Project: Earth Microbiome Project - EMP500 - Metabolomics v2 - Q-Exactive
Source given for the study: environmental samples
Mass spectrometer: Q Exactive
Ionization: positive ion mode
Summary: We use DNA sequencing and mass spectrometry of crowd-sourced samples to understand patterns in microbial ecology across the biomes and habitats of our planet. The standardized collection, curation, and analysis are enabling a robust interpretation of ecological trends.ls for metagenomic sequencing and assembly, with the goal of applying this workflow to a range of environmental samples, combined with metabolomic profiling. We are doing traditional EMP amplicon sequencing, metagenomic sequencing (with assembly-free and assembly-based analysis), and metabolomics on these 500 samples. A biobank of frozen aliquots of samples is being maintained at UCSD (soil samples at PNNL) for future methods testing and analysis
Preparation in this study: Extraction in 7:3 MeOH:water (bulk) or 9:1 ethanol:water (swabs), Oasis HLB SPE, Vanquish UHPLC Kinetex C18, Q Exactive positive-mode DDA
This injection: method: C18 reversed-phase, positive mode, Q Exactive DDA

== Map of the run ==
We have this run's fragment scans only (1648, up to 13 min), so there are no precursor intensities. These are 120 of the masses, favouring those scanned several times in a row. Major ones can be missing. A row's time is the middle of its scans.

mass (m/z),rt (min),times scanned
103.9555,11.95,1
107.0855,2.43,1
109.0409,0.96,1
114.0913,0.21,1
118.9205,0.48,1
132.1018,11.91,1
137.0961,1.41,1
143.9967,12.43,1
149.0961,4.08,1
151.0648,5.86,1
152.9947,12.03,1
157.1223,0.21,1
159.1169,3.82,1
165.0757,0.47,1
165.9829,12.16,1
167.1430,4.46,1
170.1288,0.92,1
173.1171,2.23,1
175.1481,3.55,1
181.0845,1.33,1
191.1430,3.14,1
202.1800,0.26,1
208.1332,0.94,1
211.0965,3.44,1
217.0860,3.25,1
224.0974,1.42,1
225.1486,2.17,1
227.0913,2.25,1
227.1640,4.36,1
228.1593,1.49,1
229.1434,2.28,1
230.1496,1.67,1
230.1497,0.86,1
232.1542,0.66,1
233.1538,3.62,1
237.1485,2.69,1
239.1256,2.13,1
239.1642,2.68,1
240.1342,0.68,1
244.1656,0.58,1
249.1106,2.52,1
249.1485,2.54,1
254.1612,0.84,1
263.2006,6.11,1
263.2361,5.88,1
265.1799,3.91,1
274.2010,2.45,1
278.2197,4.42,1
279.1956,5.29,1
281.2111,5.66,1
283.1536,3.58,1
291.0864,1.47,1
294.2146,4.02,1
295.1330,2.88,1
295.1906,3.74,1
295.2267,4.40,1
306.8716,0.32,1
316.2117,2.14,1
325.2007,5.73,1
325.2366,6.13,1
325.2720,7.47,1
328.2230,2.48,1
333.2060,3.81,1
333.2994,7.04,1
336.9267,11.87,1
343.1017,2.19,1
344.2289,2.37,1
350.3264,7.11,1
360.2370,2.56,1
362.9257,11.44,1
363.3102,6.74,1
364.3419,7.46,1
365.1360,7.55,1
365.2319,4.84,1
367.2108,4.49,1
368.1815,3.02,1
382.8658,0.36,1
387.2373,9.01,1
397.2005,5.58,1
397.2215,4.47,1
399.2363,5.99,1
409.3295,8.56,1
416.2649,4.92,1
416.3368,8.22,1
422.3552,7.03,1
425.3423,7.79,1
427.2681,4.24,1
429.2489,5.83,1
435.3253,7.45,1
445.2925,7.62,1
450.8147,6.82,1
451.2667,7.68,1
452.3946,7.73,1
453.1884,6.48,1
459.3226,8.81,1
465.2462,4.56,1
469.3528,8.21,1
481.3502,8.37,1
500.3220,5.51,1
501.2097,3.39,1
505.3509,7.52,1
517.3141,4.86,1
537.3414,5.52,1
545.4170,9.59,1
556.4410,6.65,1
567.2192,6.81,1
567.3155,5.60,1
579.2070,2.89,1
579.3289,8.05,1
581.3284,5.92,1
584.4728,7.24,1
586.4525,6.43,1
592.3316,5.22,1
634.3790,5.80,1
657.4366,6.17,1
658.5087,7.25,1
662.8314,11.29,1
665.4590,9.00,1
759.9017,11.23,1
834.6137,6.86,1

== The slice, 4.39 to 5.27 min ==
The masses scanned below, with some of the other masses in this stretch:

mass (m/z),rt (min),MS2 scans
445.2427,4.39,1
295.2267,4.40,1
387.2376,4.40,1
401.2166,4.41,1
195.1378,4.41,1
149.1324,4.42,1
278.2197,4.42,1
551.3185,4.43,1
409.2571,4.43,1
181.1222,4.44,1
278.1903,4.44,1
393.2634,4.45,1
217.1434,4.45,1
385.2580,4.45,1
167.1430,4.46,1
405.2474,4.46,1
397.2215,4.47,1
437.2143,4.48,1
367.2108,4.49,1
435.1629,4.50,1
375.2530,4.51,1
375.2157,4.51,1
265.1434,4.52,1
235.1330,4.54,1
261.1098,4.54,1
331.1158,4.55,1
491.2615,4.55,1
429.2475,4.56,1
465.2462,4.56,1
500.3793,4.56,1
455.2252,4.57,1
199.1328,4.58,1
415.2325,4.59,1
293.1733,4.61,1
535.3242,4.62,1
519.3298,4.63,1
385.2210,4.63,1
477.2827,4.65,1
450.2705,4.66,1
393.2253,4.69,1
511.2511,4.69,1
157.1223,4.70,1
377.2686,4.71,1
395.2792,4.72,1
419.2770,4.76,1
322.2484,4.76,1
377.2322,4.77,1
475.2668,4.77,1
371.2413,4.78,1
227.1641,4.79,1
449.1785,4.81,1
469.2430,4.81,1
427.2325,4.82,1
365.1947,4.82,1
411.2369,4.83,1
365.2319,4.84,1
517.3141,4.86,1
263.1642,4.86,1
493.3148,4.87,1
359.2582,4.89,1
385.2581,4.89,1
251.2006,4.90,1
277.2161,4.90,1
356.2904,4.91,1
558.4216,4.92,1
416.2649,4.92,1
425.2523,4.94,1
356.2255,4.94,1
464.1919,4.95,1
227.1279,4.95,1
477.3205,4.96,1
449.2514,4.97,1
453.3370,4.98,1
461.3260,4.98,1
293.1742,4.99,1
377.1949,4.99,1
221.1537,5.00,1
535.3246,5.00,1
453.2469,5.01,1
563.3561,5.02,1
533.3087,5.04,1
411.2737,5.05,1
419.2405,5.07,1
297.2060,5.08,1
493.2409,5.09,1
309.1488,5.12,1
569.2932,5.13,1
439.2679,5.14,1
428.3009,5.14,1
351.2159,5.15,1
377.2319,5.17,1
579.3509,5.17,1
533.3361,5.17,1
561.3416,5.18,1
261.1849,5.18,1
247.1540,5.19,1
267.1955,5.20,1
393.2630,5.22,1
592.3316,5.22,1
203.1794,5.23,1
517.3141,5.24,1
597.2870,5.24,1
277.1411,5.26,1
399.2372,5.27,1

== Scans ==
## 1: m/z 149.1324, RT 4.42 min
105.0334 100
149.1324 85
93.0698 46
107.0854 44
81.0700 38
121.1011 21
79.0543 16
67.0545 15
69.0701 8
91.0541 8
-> Ion formula C11H17+; adduct and structure open. Confidence 1.00.
Assigned peaks: 67.0545: C5H7+ loss of C6H10 | 69.0701: C5H9+ loss of C6H8 | 79.0543: C6H7+ loss of C5H10 | 81.0700: C6H9+ loss of C5H8 | 91.0541: C7H7+ loss of C4H10 | 93.0698: C7H9+ loss of C4H8 | 107.0854: C8H11+ loss of C3H6 | 149.1324: precursor

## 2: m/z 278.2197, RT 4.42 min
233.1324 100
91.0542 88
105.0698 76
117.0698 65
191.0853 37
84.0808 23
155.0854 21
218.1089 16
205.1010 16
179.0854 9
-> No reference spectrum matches. No confident formula. Small ions: 84.0808 C5H10N+.

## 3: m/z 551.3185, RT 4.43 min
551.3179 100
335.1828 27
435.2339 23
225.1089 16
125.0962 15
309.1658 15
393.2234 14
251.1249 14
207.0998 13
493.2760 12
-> Best ion formula, uncertain: C28H48NaO9+. Confidence 0.62.
Assigned peaks: 125.0962: C8H13O+ | 207.0998: C10H16NaO3+ | 225.1089: C10H18NaO4+ | 251.1249: C12H20NaO4+ | 335.1828: C17H28NaO5+ | 393.2234: C20H34NaO6+ | 435.2339: C22H36NaO7+ | 493.2760: C25H42NaO8+ loss of C3H6O | 551.3179: precursor

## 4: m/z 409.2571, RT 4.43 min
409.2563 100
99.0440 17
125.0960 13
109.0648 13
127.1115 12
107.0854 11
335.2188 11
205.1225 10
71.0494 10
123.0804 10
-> Best ion formula, uncertain: C23H37O6+. Another ion of the same compound would help confirm this. Confidence 0.90.
Assigned peaks: 71.0494: C4H7O+ | 99.0440: C5H7O2+ | 107.0854: C8H11+ | 109.0648: C7H9O+ | 123.0804: C8H11O+ | 125.0960: C8H13O+ | 127.1115: C8H15O+ | 205.1225: C13H17O2+ | 409.2563: precursor

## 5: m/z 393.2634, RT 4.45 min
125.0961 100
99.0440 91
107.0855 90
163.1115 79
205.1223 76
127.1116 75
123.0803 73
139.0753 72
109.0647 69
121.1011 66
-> Ion formula C23H37O5+; adduct and structure open. A better scan would help confirm this. Confidence 0.92.
Assigned peaks: 99.0440: C5H7O2+ | 107.0855: C8H11+ | 109.0647: C7H9O+ | 123.0803: C8H11O+ | 125.0961: C8H13O+ | 127.1116: C8H15O+ | 139.0753: C8H11O2+ | 163.1115: C11H15O+ | 205.1223: C13H17O2+

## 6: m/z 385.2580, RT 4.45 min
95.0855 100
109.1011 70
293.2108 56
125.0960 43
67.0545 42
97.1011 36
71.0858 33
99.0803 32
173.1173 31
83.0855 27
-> Best ion formula, uncertain: C21H37O6+. Confidence 0.56.
Assigned peaks: 67.0545: C5H7+ | 71.0858: C5H11+ | 83.0855: C6H11+ | 95.0855: C7H11+ | 97.1011: C7H13+ | 99.0803: C6H11O+ | 109.1011: C8H13+ | 125.0960: C8H13O+ | 173.1173: C9H17O3+ | 293.2108: C18H29O3+ loss of C3H8O3

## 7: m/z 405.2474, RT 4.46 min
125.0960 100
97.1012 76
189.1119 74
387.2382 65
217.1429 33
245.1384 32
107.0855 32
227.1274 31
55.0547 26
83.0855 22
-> Best ion formula, uncertain: C20H37O8+.
Assigned peaks: 55.0547: C4H7+ | 83.0855: C6H11+ | 97.1012: C7H13+ | 107.0855: C8H11+ | 125.0960: C8H13O+ | 189.1119: C9H17O4+ | 217.1429: C11H21O4+ | 227.1274: C12H19O4+ | 245.1384: C12H21O5+ | 387.2382: C20H35O7+ loss of H2O

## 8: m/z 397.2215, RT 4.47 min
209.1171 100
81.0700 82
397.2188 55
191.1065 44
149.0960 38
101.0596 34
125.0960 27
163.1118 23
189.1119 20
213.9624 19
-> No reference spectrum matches. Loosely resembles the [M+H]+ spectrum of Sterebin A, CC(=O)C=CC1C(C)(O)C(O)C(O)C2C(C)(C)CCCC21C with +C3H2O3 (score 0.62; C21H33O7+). Tentative formulas, best first: C21H33O7+ 0.75. If C21H33O7+: peaks explained: 209.1171 C12H17O3+, 191.1065 C12H15O2+, 189.1119 C9H17O4+, 163.1118 C11H15O+, 149.0960 C10H13O+, 125.0960 C8H13O+, 101.0596 C5H9O2+, 81.0700 C6H9+.

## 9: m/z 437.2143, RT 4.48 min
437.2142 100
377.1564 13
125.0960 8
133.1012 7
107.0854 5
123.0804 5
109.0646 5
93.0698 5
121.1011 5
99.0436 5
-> Likely formula C21H34O8 ([M+Na]+, ion C21H34NaO8+). Confidence 0.83.
Assigned peaks: 93.0698: C7H9+ | 99.0436: C5H7O2+ | 107.0854: C8H11+ | 109.0646: C7H9O+ | 123.0804: C8H11O+ | 125.0960: C8H13O+ | 133.1012: C10H13+ | 377.1564: C18H26NaO7+ loss of C3H8O | 437.2142: precursor

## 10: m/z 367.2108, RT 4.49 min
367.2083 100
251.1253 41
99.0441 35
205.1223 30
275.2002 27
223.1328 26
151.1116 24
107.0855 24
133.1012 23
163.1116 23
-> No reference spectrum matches. No confident formula. Small ions: 163.1116 C11H15O+, 151.1116 C10H15O+, 133.1012 C10H13+, 107.0855 C8H11+, 99.0441 C5H7O2+.

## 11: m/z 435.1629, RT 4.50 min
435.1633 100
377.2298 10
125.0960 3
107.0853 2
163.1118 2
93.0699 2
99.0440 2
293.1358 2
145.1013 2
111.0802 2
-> Best ion formula, uncertain: C20H28NaO9+. Confidence 0.76.
Assigned peaks: 93.0699: C7H9+ | 99.0440: C5H7O2+ | 107.0853: C8H11+ | 111.0802: C7H11O+ | 125.0960: C8H13O+ | 145.1013: C11H13+ | 163.1118: C11H15O+ | 293.1358: C14H22NaO5+ | 435.1633: precursor

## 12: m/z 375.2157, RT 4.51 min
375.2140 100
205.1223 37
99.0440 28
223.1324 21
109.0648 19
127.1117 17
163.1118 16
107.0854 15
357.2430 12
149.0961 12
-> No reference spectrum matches. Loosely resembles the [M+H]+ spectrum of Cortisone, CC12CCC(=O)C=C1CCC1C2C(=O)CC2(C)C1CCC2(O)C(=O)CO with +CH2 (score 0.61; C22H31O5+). Tentative formulas, best first: C22H31O5+ 0.90. If C22H31O5+: fragment formulas: 223.1324 C13H19O3+, 205.1223 C13H17O2+, 163.1118 C11H15O+, 149.0961 C10H13O+, 127.1117 C8H15O+, 109.0648 C7H9O+, 107.0854 C8H11+, 99.0440 C5H7O2+.

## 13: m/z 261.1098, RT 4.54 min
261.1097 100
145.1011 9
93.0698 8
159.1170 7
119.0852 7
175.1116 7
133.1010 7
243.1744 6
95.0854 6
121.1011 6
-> Likely formula C13H18O4 ([M+Na]+, ion C13H18NaO4+). Confidence 0.80.
Assigned peaks: 93.0698: C7H9+ | 95.0854: C7H11+ | 119.0852: C9H11+ | 133.1010: C10H13+ | 145.1011: C11H13+ | 159.1170: C12H15+ | 175.1116: C12H15O+ loss of CH3NaO3 | 261.1097: precursor

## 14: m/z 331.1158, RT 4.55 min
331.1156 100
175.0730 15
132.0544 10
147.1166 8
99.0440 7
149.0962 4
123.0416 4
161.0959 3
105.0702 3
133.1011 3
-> Likely formula C16H20O6 ([M+Na]+, ion C16H20NaO6+). Confidence 0.77.
Assigned peaks: 99.0440: C5H7O2+ | 105.0702: C8H9+ | 123.0416: C5H8NaO2+ | 133.1011: C10H13+ | 147.1166: C11H15+ | 149.0962: C10H13O+ | 161.0959: C11H13O+ | 175.0730: C9H12NaO2+ | 331.1156: precursor

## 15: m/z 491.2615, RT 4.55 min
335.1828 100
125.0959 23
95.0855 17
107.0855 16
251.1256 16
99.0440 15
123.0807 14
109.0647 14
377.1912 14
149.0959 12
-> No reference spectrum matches. Tentative formulas, best first: C25H40NaO8+ 0.13. Small ions: 149.0959 C10H13O+, 125.0959 C8H13O+, 123.0807 C8H11O+, 109.0647 C7H9O+, 107.0855 C8H11+, 99.0440 C5H7O2+, 95.0855 C7H11+.

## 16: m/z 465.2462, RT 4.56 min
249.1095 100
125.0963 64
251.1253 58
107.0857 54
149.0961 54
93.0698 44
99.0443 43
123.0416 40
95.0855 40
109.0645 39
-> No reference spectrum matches. No confident formula. Small ions: 149.0961 C10H13O+, 125.0963 C8H13O+, 109.0645 C7H9O+, 107.0857 C8H11+, 99.0443 C5H7O2+, 95.0855 C7H11+, 93.0698 C7H9+.

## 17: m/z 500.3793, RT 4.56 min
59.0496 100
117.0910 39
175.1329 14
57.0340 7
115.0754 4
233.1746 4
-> Likely PPG (8), CC(O)COC(C)COC(C)COC(C)COC(C)COC(C)COC(C)COC(C)CO (C24H50O9, [M+NH4]+). Confidence 0.72. Likely class: Organooxygen compounds.
Structure candidates for C24H50O9 [M+NH4]+, most likely first: PPG (8), CC(O)COC(C)COC(C)COC(C)COC(C)COC(C)COC(C)COC(C)CO: 72% | CC(O)COC(C)COC(C)COC(C)COCC(C)OCC(C)OCC(C)OCC(C)O: 6% | other: 22%
Assigned peaks: 57.0340: C3H5O+ | 59.0496: C3H7O+ | 117.0910: C6H13O2+ | 175.1329: C9H19O3+

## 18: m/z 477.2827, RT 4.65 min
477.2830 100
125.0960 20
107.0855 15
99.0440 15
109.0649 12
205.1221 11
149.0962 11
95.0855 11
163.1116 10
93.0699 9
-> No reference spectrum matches. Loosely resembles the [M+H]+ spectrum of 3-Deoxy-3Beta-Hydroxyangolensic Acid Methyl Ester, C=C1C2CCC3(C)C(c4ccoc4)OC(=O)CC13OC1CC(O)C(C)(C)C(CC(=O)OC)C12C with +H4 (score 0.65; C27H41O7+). No confident formula. Small ions: 163.1116 C11H15O+, 149.0962 C10H13O+, 125.0960 C8H13O+, 109.0649 C7H9O+, 107.0855 C8H11+, 99.0440 C5H7O2+, 95.0855 C7H11+, 93.0699 C7H9+.

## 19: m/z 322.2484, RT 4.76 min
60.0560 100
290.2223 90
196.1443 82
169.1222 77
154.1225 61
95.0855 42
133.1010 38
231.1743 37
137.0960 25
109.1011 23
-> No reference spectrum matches. Tentative formulas, best first: C18H32N3O2+ 0.60. If C18H32N3O2+: fragments: 290.2223 C17H28N3O+, 231.1743 C16H23O+, 196.1443 C10H18N3O+, 169.1222 C10H17O2+, 154.1225 C9H16NO+, 137.0960 C9H13O+, 133.1010 C10H13+, 109.1011 C8H13+, 95.0855 C7H11+. Neutral losses: CH4O to 290.2223.

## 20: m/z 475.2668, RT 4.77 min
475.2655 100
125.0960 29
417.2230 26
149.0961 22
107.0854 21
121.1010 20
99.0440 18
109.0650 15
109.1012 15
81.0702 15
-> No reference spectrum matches. No confident formula. Small ions: 149.0961 C10H13O+, 125.0960 C8H13O+, 109.1012 C8H13+, 109.0650 C7H9O+, 107.0854 C8H11+, 99.0440 C5H7O2+, 81.0702 C6H9+.

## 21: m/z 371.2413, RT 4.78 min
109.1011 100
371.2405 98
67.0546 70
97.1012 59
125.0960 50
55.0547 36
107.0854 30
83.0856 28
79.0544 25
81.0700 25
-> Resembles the [M+H]+ spectrum of Bonactin (CCC(O)CC1CCC(C(C)C(=O)OC(C)CC2CCC(C(C)C(=O)O)O2)O1, m/z 401.2534); the precursor differs by -CH2O. Formula C20H34O6, [M+H]+. The scaffold is a hypothesis.
Assigned peaks: 55.0547: C4H7+ | 67.0546: C5H7+ | 79.0544: C6H7+ | 81.0700: C6H9+ | 83.0856: C6H11+ | 97.1012: C7H13+ | 107.0854: C8H11+ | 109.1011: C8H13+ | 125.0960: C8H13O+ | 371.2405: precursor

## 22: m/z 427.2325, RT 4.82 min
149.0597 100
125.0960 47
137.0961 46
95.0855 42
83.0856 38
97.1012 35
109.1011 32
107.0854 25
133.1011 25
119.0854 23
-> Level 4: C22H35O8+.
Assigned peaks: 83.0856: C6H11+ | 95.0855: C7H11+ | 97.1012: C7H13+ | 107.0854: C8H11+ | 109.1011: C8H13+ | 119.0854: C9H11+ | 125.0960: C8H13O+ | 133.1011: C10H13+ | 137.0961: C9H13O+ | 149.0597: C9H9O2+

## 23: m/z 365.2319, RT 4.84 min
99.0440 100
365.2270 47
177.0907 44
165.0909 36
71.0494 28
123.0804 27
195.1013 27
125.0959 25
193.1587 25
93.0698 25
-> Ion formula C21H33O5+; adduct and structure open. Confidence 0.99.
Assigned peaks: 71.0494: C4H7O+ | 93.0698: C7H9+ | 99.0440: C5H7O2+ | 123.0804: C8H11O+ | 125.0959: C8H13O+ | 165.0909: C10H13O2+ | 177.0907: C11H13O2+ | 193.1587: C13H21O+ | 195.1013: C11H15O3+

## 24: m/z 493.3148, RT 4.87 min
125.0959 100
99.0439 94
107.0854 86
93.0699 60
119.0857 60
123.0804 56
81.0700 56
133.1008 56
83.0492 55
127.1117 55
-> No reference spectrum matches. Tentative formulas, best first: C28H45O7+ 0.36. Small ions: 133.1008 C10H13+, 127.1117 C8H15O+, 125.0959 C8H13O+, 123.0804 C8H11O+, 119.0857 C9H11+, 107.0854 C8H11+, 99.0439 C5H7O2+, 93.0699 C7H9+, 83.0492 C5H7O+, 81.0700 C6H9+.

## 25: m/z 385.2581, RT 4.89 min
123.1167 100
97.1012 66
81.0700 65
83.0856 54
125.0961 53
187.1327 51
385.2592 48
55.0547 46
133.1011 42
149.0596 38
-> Best ion formula, uncertain: C21H37O6+. Confidence 0.81.
Assigned peaks: 55.0547: C4H7+ | 81.0700: C6H9+ | 83.0856: C6H11+ | 97.1012: C7H13+ | 123.1167: C9H15+ | 125.0961: C8H13O+ | 133.1011: C10H13+ | 149.0596: C9H9O2+ | 187.1327: C10H19O3+ | 385.2592: precursor

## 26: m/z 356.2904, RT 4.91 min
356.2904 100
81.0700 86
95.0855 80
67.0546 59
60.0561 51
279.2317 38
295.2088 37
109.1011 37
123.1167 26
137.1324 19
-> Likely formula C19H37N3O3 ([M+H]+, ion C19H38N3O3+). Confidence 0.78.
Structure candidates for C19H37N3O3 [M+H]+, most likely first: NC(N)=NCC(=CC(=O)O)CCCCCCCCCCCCCCO: 11% | other: 89%
Assigned peaks: 67.0546: C5H7+ | 81.0700: C6H9+ | 95.0855: C7H11+ | 109.1011: C8H13+ | 123.1167: C9H15+ | 137.1324: C10H17+ | 279.2317: C18H31O2+ loss of CH7N3O | 356.2904: precursor

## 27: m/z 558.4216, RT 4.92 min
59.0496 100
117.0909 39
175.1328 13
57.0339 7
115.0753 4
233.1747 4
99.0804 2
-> [M+NH4]+ of C27H56O10: PPG (9), CC(O)COC(C)COC(C)COC(C)COC(C)COC(C)COC(C)COC(C)COC(C)CO. Confidence 0.97.
Structure candidates for C27H56O10 [M+NH4]+, most likely first: PPG (9), CC(O)COC(C)COC(C)COC(C)COC(C)COC(C)COC(C)COC(C)COC(C)CO: 97% | other: 3%
Assigned peaks: 57.0339: C3H5O+ | 59.0496: C3H7O+ | 115.0753: C6H11O2+ | 117.0909: C6H13O2+ | 175.1328: C9H19O3+

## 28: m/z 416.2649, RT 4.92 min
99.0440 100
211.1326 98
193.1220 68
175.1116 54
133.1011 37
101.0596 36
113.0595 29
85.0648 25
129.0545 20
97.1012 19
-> Likely formula C21H34O7 ([M+NH4]+, ion C21H38NO7+). Confidence 0.97.
Assigned peaks: 85.0648: C5H9O+ | 97.1012: C7H13+ | 99.0440: C5H7O2+ | 101.0596: C5H9O2+ | 113.0595: C6H9O2+ | 129.0545: C6H9O3+ | 133.1011: C10H13+ | 175.1116: C12H15O+ | 193.1220: C12H17O2+ | 211.1326: C12H19O3+

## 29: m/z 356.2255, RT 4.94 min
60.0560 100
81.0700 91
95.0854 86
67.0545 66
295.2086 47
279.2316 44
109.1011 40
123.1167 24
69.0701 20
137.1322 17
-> Ion formula C19H34NO3S+; adduct and structure open. Confidence 0.97.
Assigned peaks: 67.0545: C5H7+ | 69.0701: C5H9+ | 81.0700: C6H9+ | 95.0854: C7H11+ | 109.1011: C8H13+ | 123.1167: C9H15+ | 137.1322: C10H17+ | 279.2316: C18H31O2+ loss of CH3NOS | 295.2086: C18H31OS+ loss of CH3NO2

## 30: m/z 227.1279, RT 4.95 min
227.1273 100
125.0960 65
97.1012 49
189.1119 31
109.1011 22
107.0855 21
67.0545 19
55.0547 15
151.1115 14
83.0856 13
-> Ion formula C12H19O4+; adduct and structure open. Confidence 1.00.
Assigned peaks: 55.0547: C4H7+ | 67.0545: C5H7+ | 83.0856: C6H11+ | 97.1012: C7H13+ | 107.0855: C8H11+ | 109.1011: C8H13+ | 125.0960: C8H13O+ | 151.1115: C10H15O+ loss of C2H4O3 | 189.1119: C9H17O4+ loss of C3H2 | 227.1273: precursor

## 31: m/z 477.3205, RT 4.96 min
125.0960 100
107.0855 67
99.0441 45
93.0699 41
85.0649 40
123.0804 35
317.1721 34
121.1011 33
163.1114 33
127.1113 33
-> Ion formula C28H45O6+; adduct and structure open. Confidence 0.95.
Assigned peaks: 85.0649: C5H9O+ | 93.0699: C7H9+ | 99.0441: C5H7O2+ | 107.0855: C8H11+ | 123.0804: C8H11O+ | 125.0960: C8H13O+ | 127.1113: C8H15O+ | 163.1114: C11H15O+

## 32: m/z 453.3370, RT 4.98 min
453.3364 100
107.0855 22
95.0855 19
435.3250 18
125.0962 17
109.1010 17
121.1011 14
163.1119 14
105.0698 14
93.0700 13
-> Ion formula C30H45O3+; adduct and structure open. Confidence 0.99.
Assigned peaks: 93.0700: C7H9+ | 95.0855: C7H11+ | 105.0698: C8H9+ | 107.0855: C8H11+ | 109.1010: C8H13+ | 125.0962: C8H13O+ | 163.1119: C11H15O+ | 435.3250: C30H43O2+ loss of H2O | 453.3364: precursor

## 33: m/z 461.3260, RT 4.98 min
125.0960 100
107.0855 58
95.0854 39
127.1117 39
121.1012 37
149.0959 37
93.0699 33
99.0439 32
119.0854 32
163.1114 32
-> Ion formula C28H45O5+; adduct and structure open. Confidence 0.93.
Assigned peaks: 93.0699: C7H9+ | 95.0854: C7H11+ | 99.0439: C5H7O2+ | 107.0855: C8H11+ | 119.0854: C9H11+ | 125.0960: C8H13O+ | 127.1117: C8H15O+ | 149.0959: C10H13O+ | 163.1114: C11H15O+

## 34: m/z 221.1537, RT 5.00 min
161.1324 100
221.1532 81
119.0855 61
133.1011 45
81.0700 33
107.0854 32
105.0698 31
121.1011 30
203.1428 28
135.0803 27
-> Ion formula C14H21O2+; adduct and structure open. Confidence 1.00.
Assigned peaks: 81.0700: C6H9+ | 105.0698: C8H9+ | 107.0854: C8H11+ | 119.0855: C9H11+ | 133.1011: C10H13+ loss of C4H8O2 | 135.0803: C9H11O+ loss of C5H10O | 161.1324: C12H17+ loss of C2H4O2 | 203.1428: C14H19O+ loss of H2O | 221.1532: precursor

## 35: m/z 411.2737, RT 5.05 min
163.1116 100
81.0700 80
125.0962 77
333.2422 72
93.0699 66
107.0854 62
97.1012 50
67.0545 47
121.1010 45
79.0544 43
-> Ion formula C23H39O6+; adduct and structure open. Confidence 0.96.
Assigned peaks: 67.0545: C5H7+ | 79.0544: C6H7+ | 81.0700: C6H9+ | 93.0699: C7H9+ | 97.1012: C7H13+ | 107.0854: C8H11+ | 125.0962: C8H13O+ | 163.1116: C11H15O+ | 333.2422: C21H33O3+ loss of C2H6O3

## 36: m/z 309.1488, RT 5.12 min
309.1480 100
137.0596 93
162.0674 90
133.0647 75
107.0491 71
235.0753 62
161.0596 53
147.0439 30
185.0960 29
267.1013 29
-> Ion formula C20H21O3+; adduct and structure open. Confidence 0.98.
Assigned peaks: 107.0491: C7H7O+ | 133.0647: C9H9O+ | 137.0596: C8H9O2+ | 147.0439: C9H7O2+ | 161.0596: C10H9O2+ | 162.0674: C10H10O2+• | 185.0960: C13H13O+ | 235.0753: C16H11O2+ loss of C4H10O | 267.1013: C17H15O3+ loss of C3H6 | 309.1480: precursor

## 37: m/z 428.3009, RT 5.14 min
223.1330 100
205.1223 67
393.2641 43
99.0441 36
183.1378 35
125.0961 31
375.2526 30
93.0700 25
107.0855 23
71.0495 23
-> Likely formula C23H38O6 ([M+NH4]+, ion C23H42NO6+). Confidence 0.83.
Assigned peaks: 71.0495: C4H7O+ | 93.0700: C7H9+ | 99.0441: C5H7O2+ | 107.0855: C8H11+ | 125.0961: C8H13O+ | 183.1378: C11H19O2+ | 205.1223: C13H17O2+ | 223.1330: C13H19O3+ | 375.2526: C23H35O4+ loss of 2 H2O + NH3 | 393.2641: C23H37O5+ loss of H2O + NH3

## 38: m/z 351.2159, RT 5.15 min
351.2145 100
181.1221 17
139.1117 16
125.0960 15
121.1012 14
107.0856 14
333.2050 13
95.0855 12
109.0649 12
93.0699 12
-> Ion formula C20H31O5+; adduct and structure open. Another ion of the same compound would help confirm this. Confidence 0.98.
Assigned peaks: 93.0699: C7H9+ | 95.0855: C7H11+ | 107.0856: C8H11+ | 109.0649: C7H9O+ | 125.0960: C8H13O+ | 139.1117: C9H15O+ | 181.1221: C11H17O2+ | 333.2050: C20H29O4+ loss of H2O | 351.2145: precursor

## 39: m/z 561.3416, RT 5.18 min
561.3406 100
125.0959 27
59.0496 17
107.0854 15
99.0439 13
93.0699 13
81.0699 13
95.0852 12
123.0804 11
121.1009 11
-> Best ion formula, uncertain: C30H50NaO8+. Another ion of the same compound would help confirm this. Confidence 0.70.
Assigned peaks: 59.0496: C3H7O+ | 81.0699: C6H9+ | 93.0699: C7H9+ | 95.0852: C7H11+ | 99.0439: C5H7O2+ | 107.0854: C8H11+ | 123.0804: C8H11O+ | 125.0959: C8H13O+ | 561.3406: precursor

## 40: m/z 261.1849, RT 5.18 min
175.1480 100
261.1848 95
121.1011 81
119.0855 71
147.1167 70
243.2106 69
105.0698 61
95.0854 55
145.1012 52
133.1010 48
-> Ion formula C17H25O2+; adduct and structure open. Confidence 0.99.
Assigned peaks: 95.0854: C7H11+ | 105.0698: C8H9+ | 119.0855: C9H11+ | 133.1010: C10H13+ | 145.1012: C11H13+ | 147.1167: C11H15+ | 175.1480: C13H19+ loss of C4H6O2 | 261.1848: precursor

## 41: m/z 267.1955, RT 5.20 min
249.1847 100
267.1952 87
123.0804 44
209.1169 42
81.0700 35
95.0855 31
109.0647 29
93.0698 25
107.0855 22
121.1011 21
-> Likely formula C16H26O3 ([M+H]+, ion C16H27O3+). Confidence 0.84.
Assigned peaks: 81.0700: C6H9+ | 93.0698: C7H9+ | 95.0855: C7H11+ | 107.0855: C8H11+ | 109.0647: C7H9O+ | 123.0804: C8H11O+ | 209.1169: C12H17O3+ loss of C4H10 | 249.1847: C16H25O2+ loss of H2O | 267.1952: precursor

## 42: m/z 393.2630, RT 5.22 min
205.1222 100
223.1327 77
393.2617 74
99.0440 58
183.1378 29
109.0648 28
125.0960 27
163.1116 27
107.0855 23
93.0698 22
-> Ion formula C23H37O5+; adduct and structure open. Confidence 0.98.
Assigned peaks: 93.0698: C7H9+ | 99.0440: C5H7O2+ | 107.0855: C8H11+ | 109.0648: C7H9O+ | 125.0960: C8H13O+ | 163.1116: C11H15O+ | 183.1378: C11H19O2+ | 205.1222: C13H17O2+ | 223.1327: C13H19O3+ | 393.2617: precursor

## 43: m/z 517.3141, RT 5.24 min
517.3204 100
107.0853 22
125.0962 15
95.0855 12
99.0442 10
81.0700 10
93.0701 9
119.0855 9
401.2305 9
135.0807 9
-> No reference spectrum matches. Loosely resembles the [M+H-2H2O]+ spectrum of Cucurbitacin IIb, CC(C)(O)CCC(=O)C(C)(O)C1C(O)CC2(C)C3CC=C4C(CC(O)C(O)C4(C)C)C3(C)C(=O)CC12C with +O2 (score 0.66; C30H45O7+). Tentative formulas, best first: C28H46NaO7+ 0.35. Small ions: 135.0807 C9H11O+, 125.0962 C8H13O+, 119.0855 C9H11+, 107.0853 C8H11+, 99.0442 C5H7O2+, 95.0855 C7H11+, 93.0701 C7H9+, 81.0700 C6H9+.

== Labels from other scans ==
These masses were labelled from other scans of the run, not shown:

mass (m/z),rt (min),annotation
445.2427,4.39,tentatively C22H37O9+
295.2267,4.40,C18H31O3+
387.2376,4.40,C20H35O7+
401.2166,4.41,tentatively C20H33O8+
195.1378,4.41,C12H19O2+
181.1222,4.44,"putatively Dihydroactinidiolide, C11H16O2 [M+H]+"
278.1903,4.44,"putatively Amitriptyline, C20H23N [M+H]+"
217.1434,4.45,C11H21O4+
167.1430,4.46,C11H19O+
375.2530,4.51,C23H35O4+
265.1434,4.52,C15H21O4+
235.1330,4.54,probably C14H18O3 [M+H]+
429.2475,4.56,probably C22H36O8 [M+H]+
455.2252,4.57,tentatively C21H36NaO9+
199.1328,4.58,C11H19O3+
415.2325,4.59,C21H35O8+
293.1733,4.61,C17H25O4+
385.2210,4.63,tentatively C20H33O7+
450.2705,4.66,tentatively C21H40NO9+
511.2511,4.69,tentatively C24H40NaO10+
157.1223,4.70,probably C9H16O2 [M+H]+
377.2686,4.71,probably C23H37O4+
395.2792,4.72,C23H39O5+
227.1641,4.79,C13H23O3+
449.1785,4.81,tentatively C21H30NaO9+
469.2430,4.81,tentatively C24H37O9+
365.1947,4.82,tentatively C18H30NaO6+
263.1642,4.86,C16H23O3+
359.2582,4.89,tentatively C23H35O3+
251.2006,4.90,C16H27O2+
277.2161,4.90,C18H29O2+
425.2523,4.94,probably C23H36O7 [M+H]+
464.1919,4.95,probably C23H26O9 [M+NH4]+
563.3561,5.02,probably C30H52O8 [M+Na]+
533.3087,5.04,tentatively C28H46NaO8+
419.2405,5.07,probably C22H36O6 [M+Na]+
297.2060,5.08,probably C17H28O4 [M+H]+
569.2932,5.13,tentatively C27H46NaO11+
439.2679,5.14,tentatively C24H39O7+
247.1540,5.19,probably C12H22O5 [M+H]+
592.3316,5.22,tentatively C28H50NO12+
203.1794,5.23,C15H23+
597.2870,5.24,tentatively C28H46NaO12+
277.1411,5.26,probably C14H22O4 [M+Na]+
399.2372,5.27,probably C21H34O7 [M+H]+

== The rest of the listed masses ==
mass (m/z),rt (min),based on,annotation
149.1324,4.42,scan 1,C11H17+
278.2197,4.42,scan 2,unassigned
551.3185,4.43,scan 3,tentatively C28H48NaO9+
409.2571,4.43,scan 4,tentatively C23H37O6+
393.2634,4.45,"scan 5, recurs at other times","probably C23H37O5+ (perhaps background, or a peak's tail)"
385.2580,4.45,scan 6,tentatively C21H37O6+
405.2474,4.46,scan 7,tentatively C20H37O8+
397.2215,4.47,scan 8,unassigned
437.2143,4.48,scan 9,probably C21H34O8 [M+Na]+
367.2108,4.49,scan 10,unassigned
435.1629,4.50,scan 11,tentatively C20H28NaO9+
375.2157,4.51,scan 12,unassigned
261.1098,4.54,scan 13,probably C13H18O4 [M+Na]+
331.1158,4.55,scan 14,probably C16H20O6 [M+Na]+
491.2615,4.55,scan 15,unassigned
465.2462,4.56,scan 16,unassigned
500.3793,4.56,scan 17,"likely PPG (8), C24H50O9 [M+NH4]+, usually a lab contaminant"
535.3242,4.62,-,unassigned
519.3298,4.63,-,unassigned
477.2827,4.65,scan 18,unassigned
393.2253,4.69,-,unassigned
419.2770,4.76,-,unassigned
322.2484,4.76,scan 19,unassigned
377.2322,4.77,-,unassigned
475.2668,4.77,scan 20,unassigned
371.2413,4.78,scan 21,probably C20H34O6 [M+H]+
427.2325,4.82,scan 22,C22H35O8+
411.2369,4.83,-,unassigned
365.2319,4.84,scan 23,C21H33O5+
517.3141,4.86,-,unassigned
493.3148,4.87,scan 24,unassigned
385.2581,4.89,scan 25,tentatively C21H37O6+
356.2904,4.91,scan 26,probably C19H37N3O3 [M+H]+
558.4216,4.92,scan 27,"PPG (9), C27H56O10 [M+NH4]+, usually a lab contaminant"
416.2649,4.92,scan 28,probably C21H34O7 [M+NH4]+
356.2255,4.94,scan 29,C19H34NO3S+
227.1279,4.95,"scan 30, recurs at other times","C12H19O4+ (perhaps background, or a peak's tail)"
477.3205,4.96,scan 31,C28H45O6+
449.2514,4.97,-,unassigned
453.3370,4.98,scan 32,C30H45O3+
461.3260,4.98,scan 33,C28H45O5+
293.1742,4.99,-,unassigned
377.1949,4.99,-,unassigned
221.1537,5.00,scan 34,C14H21O2+
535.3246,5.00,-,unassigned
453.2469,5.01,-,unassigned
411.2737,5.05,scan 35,C23H39O6+
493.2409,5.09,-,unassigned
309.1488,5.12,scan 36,C20H21O3+
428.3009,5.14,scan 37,probably C23H38O6 [M+NH4]+
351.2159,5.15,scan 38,probably C20H31O5+
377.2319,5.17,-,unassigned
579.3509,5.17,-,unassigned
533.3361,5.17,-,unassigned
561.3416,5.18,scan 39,tentatively C30H50NaO8+
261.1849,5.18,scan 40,C17H25O2+
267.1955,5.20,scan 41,probably C16H26O3 [M+H]+
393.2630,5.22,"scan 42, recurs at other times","C23H37O5+ (perhaps background, or a peak's tail)"
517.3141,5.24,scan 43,unassigned